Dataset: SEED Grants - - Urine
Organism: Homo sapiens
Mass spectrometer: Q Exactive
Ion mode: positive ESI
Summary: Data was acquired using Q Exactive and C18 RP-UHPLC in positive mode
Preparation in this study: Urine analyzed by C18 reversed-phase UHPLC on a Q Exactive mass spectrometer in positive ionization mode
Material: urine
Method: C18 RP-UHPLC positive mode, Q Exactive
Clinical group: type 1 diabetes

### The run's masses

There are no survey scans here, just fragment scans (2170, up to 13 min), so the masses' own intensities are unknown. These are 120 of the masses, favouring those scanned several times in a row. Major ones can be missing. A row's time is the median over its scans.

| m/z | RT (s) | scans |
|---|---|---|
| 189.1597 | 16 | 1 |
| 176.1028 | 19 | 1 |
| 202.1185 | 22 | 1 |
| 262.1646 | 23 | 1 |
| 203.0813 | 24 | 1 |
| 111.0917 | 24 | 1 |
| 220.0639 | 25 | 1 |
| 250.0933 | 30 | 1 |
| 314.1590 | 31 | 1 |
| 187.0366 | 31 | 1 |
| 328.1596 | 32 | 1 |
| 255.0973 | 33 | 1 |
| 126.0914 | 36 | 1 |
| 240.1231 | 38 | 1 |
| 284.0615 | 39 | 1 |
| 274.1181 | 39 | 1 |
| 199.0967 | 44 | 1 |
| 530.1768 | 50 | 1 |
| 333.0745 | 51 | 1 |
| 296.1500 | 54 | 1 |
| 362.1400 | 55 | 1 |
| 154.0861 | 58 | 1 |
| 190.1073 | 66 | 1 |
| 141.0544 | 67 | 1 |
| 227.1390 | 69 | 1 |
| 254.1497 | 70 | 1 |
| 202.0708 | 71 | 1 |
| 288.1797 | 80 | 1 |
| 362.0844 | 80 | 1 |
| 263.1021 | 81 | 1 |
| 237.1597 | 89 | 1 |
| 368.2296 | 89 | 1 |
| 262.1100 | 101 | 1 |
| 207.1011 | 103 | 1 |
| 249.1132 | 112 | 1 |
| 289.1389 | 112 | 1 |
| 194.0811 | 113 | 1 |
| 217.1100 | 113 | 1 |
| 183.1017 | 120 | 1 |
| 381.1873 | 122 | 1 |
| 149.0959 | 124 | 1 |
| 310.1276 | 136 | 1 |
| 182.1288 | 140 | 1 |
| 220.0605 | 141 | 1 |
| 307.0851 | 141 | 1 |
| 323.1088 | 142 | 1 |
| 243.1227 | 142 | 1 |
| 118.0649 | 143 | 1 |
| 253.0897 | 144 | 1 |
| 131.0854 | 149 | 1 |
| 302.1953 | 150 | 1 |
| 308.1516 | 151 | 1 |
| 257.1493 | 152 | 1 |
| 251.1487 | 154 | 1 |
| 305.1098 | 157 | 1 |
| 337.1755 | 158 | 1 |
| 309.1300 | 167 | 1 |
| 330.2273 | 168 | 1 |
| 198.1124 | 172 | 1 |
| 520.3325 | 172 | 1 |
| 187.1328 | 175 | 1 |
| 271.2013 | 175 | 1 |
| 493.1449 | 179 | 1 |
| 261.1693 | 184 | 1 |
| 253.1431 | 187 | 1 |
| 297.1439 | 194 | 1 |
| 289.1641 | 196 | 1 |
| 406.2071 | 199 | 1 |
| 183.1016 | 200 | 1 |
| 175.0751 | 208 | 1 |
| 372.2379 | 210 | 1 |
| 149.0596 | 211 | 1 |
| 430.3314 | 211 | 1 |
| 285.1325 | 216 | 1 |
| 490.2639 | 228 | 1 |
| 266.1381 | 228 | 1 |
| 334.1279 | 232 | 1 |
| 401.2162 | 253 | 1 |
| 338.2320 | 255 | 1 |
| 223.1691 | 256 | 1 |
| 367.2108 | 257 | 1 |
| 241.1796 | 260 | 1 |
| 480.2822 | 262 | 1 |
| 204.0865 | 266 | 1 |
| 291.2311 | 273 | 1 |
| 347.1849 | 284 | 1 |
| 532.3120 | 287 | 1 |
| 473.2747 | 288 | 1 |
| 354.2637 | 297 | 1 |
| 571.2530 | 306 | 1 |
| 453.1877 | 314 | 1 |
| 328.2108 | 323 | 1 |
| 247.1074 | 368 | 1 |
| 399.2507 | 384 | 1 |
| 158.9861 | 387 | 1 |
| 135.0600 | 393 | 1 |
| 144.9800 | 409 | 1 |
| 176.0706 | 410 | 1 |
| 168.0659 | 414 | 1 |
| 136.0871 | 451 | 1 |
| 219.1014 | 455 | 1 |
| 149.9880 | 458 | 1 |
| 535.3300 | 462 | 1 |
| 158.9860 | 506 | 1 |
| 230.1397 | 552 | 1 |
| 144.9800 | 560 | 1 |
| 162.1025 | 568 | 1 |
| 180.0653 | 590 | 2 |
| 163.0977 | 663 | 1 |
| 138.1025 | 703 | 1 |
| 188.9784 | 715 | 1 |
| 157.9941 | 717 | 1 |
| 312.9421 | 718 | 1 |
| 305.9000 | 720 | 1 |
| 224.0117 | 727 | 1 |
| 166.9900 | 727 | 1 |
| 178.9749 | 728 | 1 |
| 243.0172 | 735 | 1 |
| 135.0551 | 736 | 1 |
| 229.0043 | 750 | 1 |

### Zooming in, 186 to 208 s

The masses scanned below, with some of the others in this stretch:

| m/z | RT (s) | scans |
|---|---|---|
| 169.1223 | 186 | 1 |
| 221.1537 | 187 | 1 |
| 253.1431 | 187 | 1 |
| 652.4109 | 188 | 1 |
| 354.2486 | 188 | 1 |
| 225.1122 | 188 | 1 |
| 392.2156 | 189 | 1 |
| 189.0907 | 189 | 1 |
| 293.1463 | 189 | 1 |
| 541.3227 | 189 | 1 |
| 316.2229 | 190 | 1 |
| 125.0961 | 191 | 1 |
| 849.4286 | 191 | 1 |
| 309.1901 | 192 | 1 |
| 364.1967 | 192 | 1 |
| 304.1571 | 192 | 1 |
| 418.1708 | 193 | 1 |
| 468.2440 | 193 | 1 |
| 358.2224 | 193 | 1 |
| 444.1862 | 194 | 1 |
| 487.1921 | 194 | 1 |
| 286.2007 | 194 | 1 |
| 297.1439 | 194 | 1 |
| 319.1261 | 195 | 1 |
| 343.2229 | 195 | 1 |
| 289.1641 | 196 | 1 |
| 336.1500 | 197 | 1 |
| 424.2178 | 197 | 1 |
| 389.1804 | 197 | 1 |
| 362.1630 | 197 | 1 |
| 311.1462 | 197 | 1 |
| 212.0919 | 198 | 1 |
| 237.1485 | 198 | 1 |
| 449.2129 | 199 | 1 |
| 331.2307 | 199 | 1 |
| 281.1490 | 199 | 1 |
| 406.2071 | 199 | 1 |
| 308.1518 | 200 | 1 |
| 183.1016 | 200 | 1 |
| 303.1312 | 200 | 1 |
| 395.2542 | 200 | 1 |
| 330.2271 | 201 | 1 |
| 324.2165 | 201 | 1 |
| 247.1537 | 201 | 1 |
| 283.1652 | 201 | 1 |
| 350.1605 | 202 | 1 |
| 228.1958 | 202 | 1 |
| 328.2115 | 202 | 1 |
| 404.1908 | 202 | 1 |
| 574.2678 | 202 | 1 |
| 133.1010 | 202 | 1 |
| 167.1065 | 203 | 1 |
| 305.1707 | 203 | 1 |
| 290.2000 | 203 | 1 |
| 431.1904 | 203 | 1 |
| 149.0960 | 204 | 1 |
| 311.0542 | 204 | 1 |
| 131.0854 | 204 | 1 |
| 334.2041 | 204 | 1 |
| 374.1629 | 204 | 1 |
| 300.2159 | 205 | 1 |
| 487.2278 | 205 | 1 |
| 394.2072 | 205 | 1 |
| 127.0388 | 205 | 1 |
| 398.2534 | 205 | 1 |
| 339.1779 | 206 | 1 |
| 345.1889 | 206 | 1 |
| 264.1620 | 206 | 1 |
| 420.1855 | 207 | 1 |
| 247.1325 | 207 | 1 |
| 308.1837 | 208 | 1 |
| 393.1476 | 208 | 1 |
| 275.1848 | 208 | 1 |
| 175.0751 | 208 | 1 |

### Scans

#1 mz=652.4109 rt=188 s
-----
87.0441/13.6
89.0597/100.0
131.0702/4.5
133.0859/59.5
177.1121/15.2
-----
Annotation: Formula C28H58O15, ion [M+NH4]+. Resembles HO-PEG14-OH (OCCOCCOCCOCCOCCOCCOCCOCCOCCOCCOCCOCCOCCOCCO) but not peak for peak; possibly an isomer.
Assigned peaks: m/z 177.1121 C8H17O4+ | m/z 133.0859 C6H13O3+ | m/z 131.0702 C6H11O3+ | m/z 89.0597 C4H9O2+ | m/z 87.0441 C4H7O2+

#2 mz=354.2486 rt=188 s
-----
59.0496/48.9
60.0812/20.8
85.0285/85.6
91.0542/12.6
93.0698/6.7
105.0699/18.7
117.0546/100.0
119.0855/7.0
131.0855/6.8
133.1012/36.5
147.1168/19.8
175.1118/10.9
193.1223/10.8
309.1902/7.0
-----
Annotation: Formula candidates: C16H36NO7+, score 0.80. Under C16H36NO7+: peaks explained: 309.1902 C14H29O7+, 193.1223 C12H17O2+, 175.1118 C12H15O+, 147.1168 C11H15+, 133.1012 C10H13+, 131.0855 C10H11+, 119.0855 C9H11+, 117.0546 C5H9O3+, 105.0699 C8H9+, 93.0698 C7H9+, 91.0542 C7H7+, 85.0285 C4H5O2+, 59.0496 C3H7O+.

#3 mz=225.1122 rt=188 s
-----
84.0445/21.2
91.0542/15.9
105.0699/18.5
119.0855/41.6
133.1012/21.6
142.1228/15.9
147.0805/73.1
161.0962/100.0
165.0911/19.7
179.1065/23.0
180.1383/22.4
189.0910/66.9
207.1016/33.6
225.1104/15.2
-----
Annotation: Composition C12H17O4+; not identified further.
Assigned peaks: m/z 225.1104 C12H17O4+ (precursor) | m/z 207.1016 C12H15O3+ (loss of H2O) | m/z 189.0910 C12H13O2+ (loss of 2 H2O) | m/z 179.1065 C11H15O2+ (loss of CH2O2) | m/z 165.0911 C10H13O2+ (loss of C2H4O2) | m/z 161.0962 C11H13O+ (loss of CH2O2 + H2O) | m/z 147.0805 C10H11O+ (loss of C2H6O3) | m/z 133.1012 C10H13+ (loss of C2H4O4) | m/z 119.0855 C9H11+ (loss of C3H6O4) | m/z 105.0699 C8H9+ (loss of C4H8O4) | m/z 91.0542 C7H7+ (loss of C5H10O4)

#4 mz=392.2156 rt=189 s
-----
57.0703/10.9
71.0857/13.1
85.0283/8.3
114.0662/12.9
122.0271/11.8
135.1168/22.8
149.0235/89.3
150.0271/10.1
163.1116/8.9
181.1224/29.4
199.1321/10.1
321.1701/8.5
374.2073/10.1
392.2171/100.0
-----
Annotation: Small ions: 135.1168 C10H15+, 114.0662 C4H8N3O+, 85.0283 C4H5O2+, 71.0857 C5H11+, 57.0703 C4H9+. Formula candidates: C20H30N3O5+, score 0.25.

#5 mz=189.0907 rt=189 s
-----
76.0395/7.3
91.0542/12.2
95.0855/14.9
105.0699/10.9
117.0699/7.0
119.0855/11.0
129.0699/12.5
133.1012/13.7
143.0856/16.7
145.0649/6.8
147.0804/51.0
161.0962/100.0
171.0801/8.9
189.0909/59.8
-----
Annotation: Composition C12H13O2+; not identified further.
Assigned peaks: m/z 189.0909 C12H13O2+ (precursor) | m/z 171.0801 C12H11O+ (loss of H2O) | m/z 161.0962 C11H13O+ (loss of CO) | m/z 147.0804 C10H11O+ (loss of C2H2O) | m/z 145.0649 C10H9O+ (loss of C2H4O) | m/z 143.0856 C11H11+ (loss of CH2O2) | m/z 133.1012 C10H13+ (loss of C2O2) | m/z 129.0699 C10H9+ (loss of C2H4O2) | m/z 119.0855 C9H11+ (loss of C3H2O2) | m/z 117.0699 C9H9+ (loss of C3H4O2) | m/z 105.0699 C8H9+ (loss of C4H4O2) | m/z 91.0542 C7H7+ (loss of C5H6O2)

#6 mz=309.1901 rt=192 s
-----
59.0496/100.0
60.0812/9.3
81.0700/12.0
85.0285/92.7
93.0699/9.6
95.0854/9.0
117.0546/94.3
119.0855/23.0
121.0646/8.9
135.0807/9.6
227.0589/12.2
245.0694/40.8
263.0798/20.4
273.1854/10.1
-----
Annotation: Small ions: 135.0807 C9H11O+, 119.0855 C9H11+, 117.0546 C5H9O3+, 95.0854 C7H11+, 93.0699 C7H9+, 85.0285 C4H5O2+, 81.0700 C6H9+, 60.0812 C3H10N+, 59.0496 C3H7O+. Possible markers: 85.0285 (the acylcarnitine marker). Formula candidates: C14H29O7+, score 0.28.

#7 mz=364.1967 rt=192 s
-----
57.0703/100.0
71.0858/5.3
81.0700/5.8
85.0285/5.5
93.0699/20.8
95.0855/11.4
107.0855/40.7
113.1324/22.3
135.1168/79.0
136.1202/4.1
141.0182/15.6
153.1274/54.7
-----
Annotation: Composition C16H30NO8+; not identified further. This ion alone may not settle the call.
Assigned peaks: m/z 153.1274 C10H17O+ | m/z 141.0182 C6H5O4+ | m/z 135.1168 C10H15+ | m/z 113.1324 C8H17+ | m/z 107.0855 C8H11+ | m/z 95.0855 C7H11+ | m/z 93.0699 C7H9+ | m/z 85.0285 C4H5O2+ | m/z 81.0700 C6H9+ | m/z 71.0858 C5H11+ | m/z 57.0703 C4H9+

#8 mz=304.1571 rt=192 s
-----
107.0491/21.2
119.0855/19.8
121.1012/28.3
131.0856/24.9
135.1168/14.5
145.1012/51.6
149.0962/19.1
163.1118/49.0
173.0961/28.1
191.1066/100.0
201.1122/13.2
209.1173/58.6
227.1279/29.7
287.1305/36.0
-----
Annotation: Precursor ion composition C14H26NO4S+; no structure assigned.
Assigned peaks: m/z 287.1305 C14H23O4S+ (loss of NH3) | m/z 227.1279 C12H19O4+ (loss of C2H7NS) | m/z 209.1173 C12H17O3+ | m/z 201.1122 C10H17O4+ (loss of C4H9NS) | m/z 191.1066 C12H15O2+ | m/z 173.0961 C12H13O+ | m/z 163.1118 C11H15O+ | m/z 149.0962 C10H13O+ | m/z 145.1012 C11H13+ | m/z 135.1168 C10H15+ (loss of C4H11NO4S) | m/z 131.0856 C10H11+ | m/z 121.1012 C9H13+ (loss of C5H13NO4S) | m/z 119.0855 C9H11+ | m/z 107.0491 C7H7O+

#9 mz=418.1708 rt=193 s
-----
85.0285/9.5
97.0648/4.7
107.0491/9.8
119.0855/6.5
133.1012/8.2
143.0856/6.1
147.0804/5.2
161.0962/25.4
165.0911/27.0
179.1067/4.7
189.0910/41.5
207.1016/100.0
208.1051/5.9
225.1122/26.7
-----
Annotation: Likely formula C18H24O10 ([M+NH4]+, ion C18H28NO10+).
Assigned peaks: m/z 225.1122 C12H17O4+ (loss of C6H11NO6) | m/z 207.1016 C12H15O3+ | m/z 189.0910 C12H13O2+ | m/z 179.1067 C11H15O2+ | m/z 165.0911 C10H13O2+ | m/z 161.0962 C11H13O+ | m/z 147.0804 C10H11O+ | m/z 143.0856 C11H11+ | m/z 133.1012 C10H13+ | m/z 119.0855 C9H11+ | m/z 107.0491 C7H7O+ | m/z 97.0648 C6H9O+ | m/z 85.0285 C4H5O2+

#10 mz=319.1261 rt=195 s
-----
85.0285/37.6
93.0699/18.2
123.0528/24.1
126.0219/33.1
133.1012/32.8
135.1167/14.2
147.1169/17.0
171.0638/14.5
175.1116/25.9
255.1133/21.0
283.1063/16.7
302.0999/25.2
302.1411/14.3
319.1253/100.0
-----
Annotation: Likely formula C14H20N2O5 ([M+Na]+, ion C14H20N2NaO5+).
Assigned peaks: m/z 319.1253 C14H20N2NaO5+ (precursor) | m/z 302.0999 C14H17NNaO5+ (loss of NH3) | m/z 175.1116 C12H15O+ (loss of C2H5N2NaO4) | m/z 147.1169 C11H15+ (loss of C3H5N2NaO5) | m/z 135.1167 C10H15+ (loss of C4H5N2NaO5) | m/z 133.1012 C10H13+ (loss of C4H7N2NaO5) | m/z 123.0528 C4H8N2NaO+ (loss of C10H12O4) | m/z 93.0699 C7H9+ | m/z 85.0285 C4H5O2+

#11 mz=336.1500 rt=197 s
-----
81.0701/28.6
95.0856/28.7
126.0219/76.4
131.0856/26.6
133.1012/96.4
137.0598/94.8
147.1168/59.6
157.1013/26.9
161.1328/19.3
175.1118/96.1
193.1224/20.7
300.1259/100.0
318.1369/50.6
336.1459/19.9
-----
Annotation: Small ions: 157.1013 C12H13+, 133.1012 C10H13+, 131.0856 C10H11+, 95.0856 C7H11+, 81.0701 C6H9+.

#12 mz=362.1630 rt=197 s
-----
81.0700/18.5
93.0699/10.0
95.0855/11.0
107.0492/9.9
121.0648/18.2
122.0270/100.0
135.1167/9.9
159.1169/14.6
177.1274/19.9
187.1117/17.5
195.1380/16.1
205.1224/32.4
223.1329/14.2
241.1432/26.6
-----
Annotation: Likely formula C16H27NO6S ([M+H]+, ion C16H28NO6S+). Likely class: Carboxylic acids and derivatives.
Assigned peaks: m/z 241.1432 C13H21O4+ (loss of C3H7NO2S) | m/z 223.1329 C13H19O3+ (loss of C3H9NO3S) | m/z 205.1224 C13H17O2+ | m/z 195.1380 C12H19O2+ (loss of C4H9NO4S) | m/z 187.1117 C13H15O+ | m/z 177.1274 C12H17O+ (loss of C4H11NO5S) | m/z 159.1169 C12H15+ | m/z 135.1167 C10H15+ | m/z 122.0270 C3H8NO2S+ | m/z 121.0648 C8H9O+ | m/z 107.0492 C7H7O+ | m/z 95.0855 C7H11+ | m/z 93.0699 C7H9+ | m/z 81.0700 C6H9+

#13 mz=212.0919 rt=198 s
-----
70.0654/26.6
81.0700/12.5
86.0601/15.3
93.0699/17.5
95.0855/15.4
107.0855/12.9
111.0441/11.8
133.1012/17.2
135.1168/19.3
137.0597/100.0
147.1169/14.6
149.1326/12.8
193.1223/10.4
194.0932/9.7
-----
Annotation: Likely formula C10H13NO4 ([M+H]+, ion C10H14NO4+).
Possible structures for C10H13NO4 [M+H]+ (probability): 0.13 2-[(4-hydroxy-3-methoxyphenyl)methylamino]acetic acid, COc1cc(CNCC(=O)O)ccc1O | 0.87 other
Assigned peaks: m/z 137.0597 C8H9O2+ (loss of C2H5NO2) | m/z 111.0441 C6H7O2+ (loss of C4H7NO2) | m/z 107.0855 C8H11+ (loss of C2H3NO4) | m/z 95.0855 C7H11+ (loss of C3H3NO4) | m/z 93.0699 C7H9+ (loss of C3H5NO4) | m/z 86.0601 C4H8NO+ (loss of C6H6O3) | m/z 81.0700 C6H9+ (loss of C4H5NO4) | m/z 70.0654 C4H8N+ (loss of C6H6O4)

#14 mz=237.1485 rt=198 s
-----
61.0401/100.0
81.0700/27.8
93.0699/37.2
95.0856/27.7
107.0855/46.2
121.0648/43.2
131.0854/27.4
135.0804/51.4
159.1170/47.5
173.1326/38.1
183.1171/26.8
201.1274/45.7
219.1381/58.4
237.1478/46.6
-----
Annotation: Composition C14H21O3+; not identified further.
Assigned peaks: m/z 237.1478 C14H21O3+ (precursor) | m/z 219.1381 C14H19O2+ (loss of H2O) | m/z 201.1274 C14H17O+ (loss of 2 H2O) | m/z 183.1171 C14H15+ (loss of 3 H2O) | m/z 173.1326 C13H17+ (loss of CH2O2 + H2O) | m/z 159.1170 C12H15+ (loss of C2H6O3) | m/z 135.0804 C9H11O+ (loss of C5H10O2) | m/z 131.0854 C10H11+ (loss of C4H10O3) | m/z 121.0648 C8H9O+ (loss of C6H12O2) | m/z 107.0855 C8H11+ (loss of C6H10O3) | m/z 95.0856 C7H11+ (loss of C7H10O3) | m/z 93.0699 C7H9+ (loss of C7H12O3) | m/z 81.0700 C6H9+ (loss of C8H12O3)

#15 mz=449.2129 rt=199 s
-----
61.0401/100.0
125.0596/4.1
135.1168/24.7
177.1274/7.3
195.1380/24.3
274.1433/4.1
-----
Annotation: Tentative composition C19H33N2O10+. This ion alone may not settle the call.
Assigned peaks: m/z 274.1433 C16H20NO3+ | m/z 195.1380 C12H19O2+ | m/z 177.1274 C12H17O+ | m/z 135.1168 C10H15+ | m/z 125.0596 C7H9O2+

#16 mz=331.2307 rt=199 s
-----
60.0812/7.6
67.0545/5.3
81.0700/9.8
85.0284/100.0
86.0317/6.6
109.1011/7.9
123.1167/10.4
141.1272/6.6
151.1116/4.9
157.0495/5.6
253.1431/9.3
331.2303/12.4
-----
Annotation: Composition C17H32NO5+; not identified further. Likely class: Fatty Acyls. The selected precursor is its M+1 isotope peak.

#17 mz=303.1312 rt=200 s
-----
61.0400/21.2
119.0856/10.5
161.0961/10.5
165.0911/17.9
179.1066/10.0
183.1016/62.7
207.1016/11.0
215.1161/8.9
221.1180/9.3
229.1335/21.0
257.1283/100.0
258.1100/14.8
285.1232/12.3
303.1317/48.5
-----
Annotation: Tentative composition C14H20N2NaO4+. This ion alone may not settle the call.
Assigned peaks: m/z 303.1317 C14H20N2NaO4+ (precursor) | m/z 258.1100 C13H17NNaO3+ (loss of CH3NO) | m/z 229.1335 C14H17N2O+ | m/z 221.1180 C13H17O3+ (loss of CH3N2NaO) | m/z 215.1161 C11H16N2NaO+ (loss of C3H4O3) | m/z 207.1016 C12H15O3+ (loss of C2H5N2NaO) | m/z 183.1016 C10H15O3+ (loss of C4H5N2NaO) | m/z 179.1066 C11H15O2+ (loss of C3H5N2NaO2) | m/z 165.0911 C10H13O2+ (loss of C4H7N2NaO2) | m/z 161.0961 C11H13O+ (loss of C3H7N2NaO3) | m/z 119.0856 C9H11+ (loss of C5H9N2NaO4)

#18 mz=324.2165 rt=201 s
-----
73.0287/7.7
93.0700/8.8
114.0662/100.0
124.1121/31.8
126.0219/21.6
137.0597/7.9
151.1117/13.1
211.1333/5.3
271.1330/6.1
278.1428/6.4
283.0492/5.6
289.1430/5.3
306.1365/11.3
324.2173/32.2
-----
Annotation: Small ions: 124.1121 C8H14N+, 93.0700 C7H9+, 73.0287 C3H5O2+.

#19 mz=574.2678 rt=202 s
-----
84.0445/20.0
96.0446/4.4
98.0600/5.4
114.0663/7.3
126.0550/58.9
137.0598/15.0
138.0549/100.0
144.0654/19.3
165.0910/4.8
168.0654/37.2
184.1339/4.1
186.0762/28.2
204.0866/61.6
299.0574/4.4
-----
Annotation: Tentative composition C27H44NO10S+.
Assigned peaks: m/z 299.0574 C13H15O6S+ | m/z 204.0866 C8H14NO5+ | m/z 186.0762 C8H12NO4+ | m/z 184.1339 C10H18NO2+ | m/z 168.0654 C8H10NO3+ | m/z 165.0910 C10H13O2+ | m/z 144.0654 C6H10NO3+ | m/z 138.0549 C7H8NO2+ | m/z 137.0598 C8H9O2+ | m/z 126.0550 C6H8NO2+ | m/z 98.0600 C5H8NO+ | m/z 96.0446 C5H6NO+ | m/z 84.0445 C4H6NO+

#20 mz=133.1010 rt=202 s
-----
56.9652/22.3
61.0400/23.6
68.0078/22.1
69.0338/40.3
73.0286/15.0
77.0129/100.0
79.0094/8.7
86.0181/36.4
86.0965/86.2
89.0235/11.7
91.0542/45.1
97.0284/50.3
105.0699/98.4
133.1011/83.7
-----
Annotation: Losses from the precursor: C2H4 to 105.0699, C3H6 to 91.0542. Small ions: 105.0699 C8H9+, 91.0542 C7H7+. Possible markers: 91.0542 (benzyl or tropylium).

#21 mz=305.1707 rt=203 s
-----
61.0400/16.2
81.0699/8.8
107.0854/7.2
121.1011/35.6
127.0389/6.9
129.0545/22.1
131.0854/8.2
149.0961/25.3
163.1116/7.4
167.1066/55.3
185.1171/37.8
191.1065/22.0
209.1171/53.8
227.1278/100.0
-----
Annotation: Formula candidates: C13H25N2O6+, score 0.57. If right, neutral C13H24N2O6, [M+H]+. Under C13H25N2O6+: assigned ions: 227.1278 C12H19O4+, 209.1171 C12H17O3+, 191.1065 C12H15O2+, 185.1171 C10H17O3+, 167.1066 C10H15O2+, 163.1116 C11H15O+, 149.0961 C10H13O+, 131.0854 C10H11+, 129.0545 C6H9O3+, 127.0389 C6H7O3+, 121.1011 C9H13+, 107.0854 C8H11+, 81.0699 C6H9+.

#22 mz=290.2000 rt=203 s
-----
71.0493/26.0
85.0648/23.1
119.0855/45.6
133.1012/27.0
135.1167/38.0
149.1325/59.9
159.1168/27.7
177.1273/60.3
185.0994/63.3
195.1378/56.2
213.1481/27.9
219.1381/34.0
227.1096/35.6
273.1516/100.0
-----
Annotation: Small ions: 85.0648 C5H9O+, 71.0493 C4H7O+.

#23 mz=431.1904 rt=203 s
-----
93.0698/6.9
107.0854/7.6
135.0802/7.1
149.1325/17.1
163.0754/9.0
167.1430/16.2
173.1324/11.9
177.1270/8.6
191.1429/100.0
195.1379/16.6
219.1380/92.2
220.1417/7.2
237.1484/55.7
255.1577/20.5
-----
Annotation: Likely formula C20H30O10 ([M+H]+, ion C20H31O10+).
Assigned peaks: m/z 255.1577 C14H23O4+ (loss of C6H8O6) | m/z 237.1484 C14H21O3+ (loss of C6H10O7) | m/z 219.1380 C14H19O2+ | m/z 195.1379 C12H19O2+ | m/z 191.1429 C13H19O+ | m/z 177.1270 C12H17O+ | m/z 173.1324 C13H17+ | m/z 167.1430 C11H19O+ | m/z 163.0754 C10H11O2+ | m/z 149.1325 C11H17+ | m/z 135.0802 C9H11O+ | m/z 107.0854 C8H11+ | m/z 93.0698 C7H9+

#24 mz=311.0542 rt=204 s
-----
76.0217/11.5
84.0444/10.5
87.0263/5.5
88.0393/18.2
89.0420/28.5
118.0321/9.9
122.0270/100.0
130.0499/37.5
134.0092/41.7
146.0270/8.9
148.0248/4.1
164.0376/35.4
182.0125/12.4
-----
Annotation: [M+H]+ of C10H18N2O3S3; best candidate, uncertain: CSCCCNC(=S)SCC(NC(C)=O)C(=O)O. Likely class: Carboxylic acids and derivatives.
Possible structures for C10H18N2O3S3 [M+H]+ (probability): 0.64 CSCCCNC(=S)SCC(NC(C)=O)C(=O)O | 0.36 other
Assigned peaks: m/z 182.0125 C5H12NS3+ (loss of C5H7NO3) | m/z 164.0376 C5H10NO3S+ (loss of C5H9NS2) | m/z 148.0248 C5H10NS2+ (loss of C5H9NO3S) | m/z 146.0270 C5H8NO2S+ (loss of C5H11NOS2) | m/z 134.0092 C4H8NS2+ (loss of C6H11NO3S) | m/z 130.0499 C5H8NO3+ (loss of C5H11NS3) | m/z 122.0270 C3H8NO2S+ (loss of C7H11NOS2) | m/z 118.0321 C4H8NOS+ (loss of C6H11NO2S2) | m/z 89.0420 C4H9S+ | m/z 88.0393 C3H6NO2+ | m/z 87.0263 C4H7S+ | m/z 84.0444 C4H6NO+ | m/z 76.0217 C2H6NS+

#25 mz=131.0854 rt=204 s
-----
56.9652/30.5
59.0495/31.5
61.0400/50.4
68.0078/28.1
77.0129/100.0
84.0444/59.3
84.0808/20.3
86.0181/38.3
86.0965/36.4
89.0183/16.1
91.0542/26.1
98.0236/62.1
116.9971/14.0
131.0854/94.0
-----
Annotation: Small ions: 91.0542 C7H7+. Possible markers: 91.0542 (benzyl or tropylium).

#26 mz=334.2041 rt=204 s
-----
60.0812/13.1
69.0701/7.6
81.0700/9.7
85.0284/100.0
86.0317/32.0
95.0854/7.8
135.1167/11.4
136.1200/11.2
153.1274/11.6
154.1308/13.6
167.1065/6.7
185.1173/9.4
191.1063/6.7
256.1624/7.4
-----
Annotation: Small ions: 135.1167 C10H15+, 95.0854 C7H11+, 85.0284 C4H5O2+, 81.0700 C6H9+, 69.0701 C5H9+, 60.0812 C3H10N+. Possible markers: 85.0284 (the acylcarnitine marker).

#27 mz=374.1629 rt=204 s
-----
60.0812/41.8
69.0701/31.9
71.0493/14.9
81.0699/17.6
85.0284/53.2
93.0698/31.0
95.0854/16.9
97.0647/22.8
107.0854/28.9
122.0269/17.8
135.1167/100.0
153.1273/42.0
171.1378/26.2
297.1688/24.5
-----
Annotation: Composition C17H28NO6S+; not identified further. Likely class: Carboxylic acids and derivatives. This scan alone may not settle the call.
Assigned peaks: m/z 297.1688 C16H25O5+ (loss of CH3NOS) | m/z 171.1378 C10H19O2+ | m/z 153.1273 C10H17O+ | m/z 135.1167 C10H15+ | m/z 122.0269 C3H8NO2S+ | m/z 107.0854 C8H11+ | m/z 97.0647 C6H9O+ | m/z 95.0854 C7H11+ | m/z 93.0698 C7H9+ | m/z 85.0284 C4H5O2+ | m/z 81.0699 C6H9+ | m/z 71.0493 C4H7O+ | m/z 69.0701 C5H9+ | m/z 60.0812 C3H10N+

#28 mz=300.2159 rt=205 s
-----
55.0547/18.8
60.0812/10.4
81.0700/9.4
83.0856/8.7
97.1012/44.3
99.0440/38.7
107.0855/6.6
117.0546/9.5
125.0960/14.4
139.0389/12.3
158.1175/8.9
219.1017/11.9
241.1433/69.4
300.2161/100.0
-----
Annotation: Tentative composition C16H30NO4+. This scan alone may not settle the call.
Assigned peaks: m/z 300.2161 C16H30NO4+ (precursor) | m/z 241.1433 C13H21O4+ (loss of C3H9N) | m/z 158.1175 C8H16NO2+ (loss of C8H14O2) | m/z 139.0389 C7H7O3+ | m/z 125.0960 C8H13O+ (loss of C8H17NO3) | m/z 117.0546 C5H9O3+ (loss of C11H21NO) | m/z 107.0855 C8H11+ (loss of C8H19NO4) | m/z 99.0440 C5H7O2+ | m/z 97.1012 C7H13+ | m/z 83.0856 C6H11+ | m/z 81.0700 C6H9+ | m/z 60.0812 C3H10N+ | m/z 55.0547 C4H7+

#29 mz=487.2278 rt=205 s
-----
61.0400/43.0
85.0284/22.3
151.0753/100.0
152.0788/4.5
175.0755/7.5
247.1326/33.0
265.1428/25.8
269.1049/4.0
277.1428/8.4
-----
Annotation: Small ions: 85.0284 C4H5O2+. Formula candidates: C22H35N2O10+, score 0.44.

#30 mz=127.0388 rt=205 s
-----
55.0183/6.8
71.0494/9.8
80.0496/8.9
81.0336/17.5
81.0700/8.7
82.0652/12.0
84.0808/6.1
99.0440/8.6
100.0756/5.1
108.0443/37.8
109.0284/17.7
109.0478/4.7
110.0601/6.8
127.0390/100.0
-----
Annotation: Losses from the precursor: H2O to 109.0284, CO to 99.0440, CH2O2 to 81.0336. Small ions: 81.0336 C5H5O+, 71.0494 C4H7O+, 55.0183 C3H3O+.

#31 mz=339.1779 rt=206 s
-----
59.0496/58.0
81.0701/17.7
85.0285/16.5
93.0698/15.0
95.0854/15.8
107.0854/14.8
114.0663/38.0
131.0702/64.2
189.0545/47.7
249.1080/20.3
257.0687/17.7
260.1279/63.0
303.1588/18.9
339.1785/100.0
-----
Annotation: Likely formula C16H28O6 ([M+Na]+, ion C16H28NaO6+). This ion alone may not settle the call.
Assigned peaks: m/z 339.1785 C16H28NaO6+ (precursor) | m/z 131.0702 C6H11O3+ | m/z 107.0854 C8H11+ | m/z 95.0854 C7H11+ | m/z 93.0698 C7H9+ | m/z 85.0285 C4H5O2+ | m/z 81.0701 C6H9+ | m/z 59.0496 C3H7O+

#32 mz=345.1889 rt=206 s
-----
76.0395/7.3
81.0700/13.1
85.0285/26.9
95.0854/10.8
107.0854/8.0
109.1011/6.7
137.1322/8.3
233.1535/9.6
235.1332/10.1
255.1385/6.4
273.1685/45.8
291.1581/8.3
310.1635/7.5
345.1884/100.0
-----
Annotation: Likely formula C15H30O7 ([M+Na]+, ion C15H30NaO7+). Likely class: Organooxygen compounds. This ion alone may not settle the call.
Assigned peaks: m/z 345.1884 C15H30NaO7+ (precursor) | m/z 235.1332 C14H19O3+ | m/z 137.1322 C10H17+ | m/z 109.1011 C8H13+ | m/z 107.0854 C8H11+ | m/z 95.0854 C7H11+ | m/z 85.0285 C4H5O2+ | m/z 81.0700 C6H9+

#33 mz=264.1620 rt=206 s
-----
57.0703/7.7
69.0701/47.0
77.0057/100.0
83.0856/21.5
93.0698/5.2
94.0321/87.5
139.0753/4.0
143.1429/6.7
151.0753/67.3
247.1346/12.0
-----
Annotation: Losses from the precursor: NH3 to 247.1346. Formula candidates: C12H26NO3S+, score 0.84. Under C12H26NO3S+: fragments: 143.1429 C9H19O+, 139.0753 C8H11O2+, 94.0321 C2H8NOS+, 93.0698 C7H9+, 83.0856 C6H11+, 77.0057 C2H5OS+, 69.0701 C5H9+, 57.0703 C4H9+.

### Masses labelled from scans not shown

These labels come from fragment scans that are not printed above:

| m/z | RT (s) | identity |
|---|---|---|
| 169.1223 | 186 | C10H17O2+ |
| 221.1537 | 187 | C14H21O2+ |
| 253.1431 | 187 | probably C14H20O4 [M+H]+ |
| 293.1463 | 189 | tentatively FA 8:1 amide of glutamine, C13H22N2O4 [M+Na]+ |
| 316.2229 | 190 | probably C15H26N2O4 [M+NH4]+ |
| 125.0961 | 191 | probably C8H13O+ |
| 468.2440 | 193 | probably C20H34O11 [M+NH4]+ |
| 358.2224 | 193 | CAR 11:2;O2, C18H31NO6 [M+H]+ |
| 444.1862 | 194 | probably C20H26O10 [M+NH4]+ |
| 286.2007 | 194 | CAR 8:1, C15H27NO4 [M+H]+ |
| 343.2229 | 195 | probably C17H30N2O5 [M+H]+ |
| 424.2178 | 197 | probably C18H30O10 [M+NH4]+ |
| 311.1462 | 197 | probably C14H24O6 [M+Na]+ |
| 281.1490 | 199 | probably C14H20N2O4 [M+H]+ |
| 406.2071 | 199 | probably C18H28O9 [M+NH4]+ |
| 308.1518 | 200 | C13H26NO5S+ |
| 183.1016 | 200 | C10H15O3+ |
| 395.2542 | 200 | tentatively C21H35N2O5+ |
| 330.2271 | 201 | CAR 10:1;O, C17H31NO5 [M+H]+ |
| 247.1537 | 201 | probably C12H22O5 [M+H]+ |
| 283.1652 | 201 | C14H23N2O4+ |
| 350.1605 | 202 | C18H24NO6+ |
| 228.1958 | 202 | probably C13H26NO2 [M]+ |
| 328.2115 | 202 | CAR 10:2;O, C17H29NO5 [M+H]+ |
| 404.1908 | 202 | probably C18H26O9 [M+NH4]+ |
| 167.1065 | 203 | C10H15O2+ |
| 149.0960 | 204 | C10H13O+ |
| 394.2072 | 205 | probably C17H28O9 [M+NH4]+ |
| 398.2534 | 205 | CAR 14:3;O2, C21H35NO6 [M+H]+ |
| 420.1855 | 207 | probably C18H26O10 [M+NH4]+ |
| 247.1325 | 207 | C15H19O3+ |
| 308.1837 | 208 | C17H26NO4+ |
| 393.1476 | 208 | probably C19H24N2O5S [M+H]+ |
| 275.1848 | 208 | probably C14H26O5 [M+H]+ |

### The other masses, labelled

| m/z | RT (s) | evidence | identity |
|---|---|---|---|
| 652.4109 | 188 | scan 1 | tentatively HO-PEG14-OH or an isomer, C28H58O15 [M+NH4]+, usually a lab contaminant |
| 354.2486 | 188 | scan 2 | not assigned |
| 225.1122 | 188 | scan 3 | C12H17O4+ |
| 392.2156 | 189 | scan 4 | not assigned |
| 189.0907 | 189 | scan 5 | C12H13O2+ |
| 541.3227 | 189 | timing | probably [2M+H]+ of the molecule that gives 293.1463 (tentatively FA 8:1 amide of glutamine) |
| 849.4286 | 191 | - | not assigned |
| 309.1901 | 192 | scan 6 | not assigned |
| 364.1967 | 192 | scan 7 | probably C16H30NO8+ |
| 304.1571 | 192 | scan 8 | C14H26NO4S+ |
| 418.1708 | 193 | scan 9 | probably C18H24O10 [M+NH4]+ |
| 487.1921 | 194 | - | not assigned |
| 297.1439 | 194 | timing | probably [M+H]+ of the molecule that gives 319.1261 (C14H20N2O5) |
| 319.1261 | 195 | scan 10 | probably C14H20N2O5 [M+Na]+ |
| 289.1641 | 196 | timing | probably [M+H]+ of the molecule that gives 311.1462 (C14H24O6) |
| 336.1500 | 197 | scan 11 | not assigned |
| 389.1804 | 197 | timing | probably [M+H-H2O]+ of the molecule that gives 424.2178 (C18H30O10) |
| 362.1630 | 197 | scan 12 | probably C16H27NO6S [M+H]+ |
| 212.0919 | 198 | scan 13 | probably C10H13NO4 [M+H]+ |
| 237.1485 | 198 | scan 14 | C14H21O3+ |
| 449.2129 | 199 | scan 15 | tentatively C19H33N2O10+ |
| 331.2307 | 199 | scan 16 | perhaps an isotope peak of C17H32NO5+ |
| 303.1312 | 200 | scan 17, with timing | probably [M+Na]+ of the molecule that gives 281.1490 (C14H20N2O4) |
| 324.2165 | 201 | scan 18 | not assigned |
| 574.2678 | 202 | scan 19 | tentatively C27H44NO10S+ |
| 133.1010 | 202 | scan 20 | not assigned |
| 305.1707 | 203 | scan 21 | not assigned |
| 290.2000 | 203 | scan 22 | not assigned |
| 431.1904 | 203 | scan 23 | probably C20H30O10 [M+H]+ |
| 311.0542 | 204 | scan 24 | tentatively CSCCCNC(=S)SCC(NC(C)=O)C(=O)O, C10H18N2O3S3 [M+H]+ |
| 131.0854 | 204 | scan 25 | not assigned |
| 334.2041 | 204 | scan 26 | not assigned |
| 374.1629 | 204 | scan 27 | probably C17H28NO6S+ |
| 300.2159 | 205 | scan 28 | tentatively C16H30NO4+ |
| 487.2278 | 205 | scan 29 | not assigned |
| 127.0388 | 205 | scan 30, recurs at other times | not assigned (perhaps background, or a peak's tail) |
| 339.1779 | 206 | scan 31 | probably C16H28O6 [M+Na]+ |
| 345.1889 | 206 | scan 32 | probably C15H30O7 [M+Na]+ |
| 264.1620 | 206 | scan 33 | not assigned |
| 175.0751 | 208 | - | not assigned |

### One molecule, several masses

- At 189 s, 2 masses probably come from one molecule, tentatively FA 8:1 amide of glutamine (C13H22N2O4): 293.1463 [M+Na]+ and 541.3227 [2M+H]+.
- At 195 s, 2 masses probably come from one molecule, C14H20N2O5: 319.1261 [M+Na]+ and 297.1439 [M+H]+.
- At 197 s, 2 masses probably come from one molecule, C18H30O10: 424.2178 [M+NH4]+ and 389.1804 [M+H-H2O]+.
- At 197 s, 2 masses probably come from one molecule, C14H24O6: 311.1462 [M+Na]+ and 289.1641 [M+H]+.
- At 199 s, 2 masses probably come from one molecule, C14H20N2O4: 281.1490 [M+H]+ and 303.1312 [M+Na]+.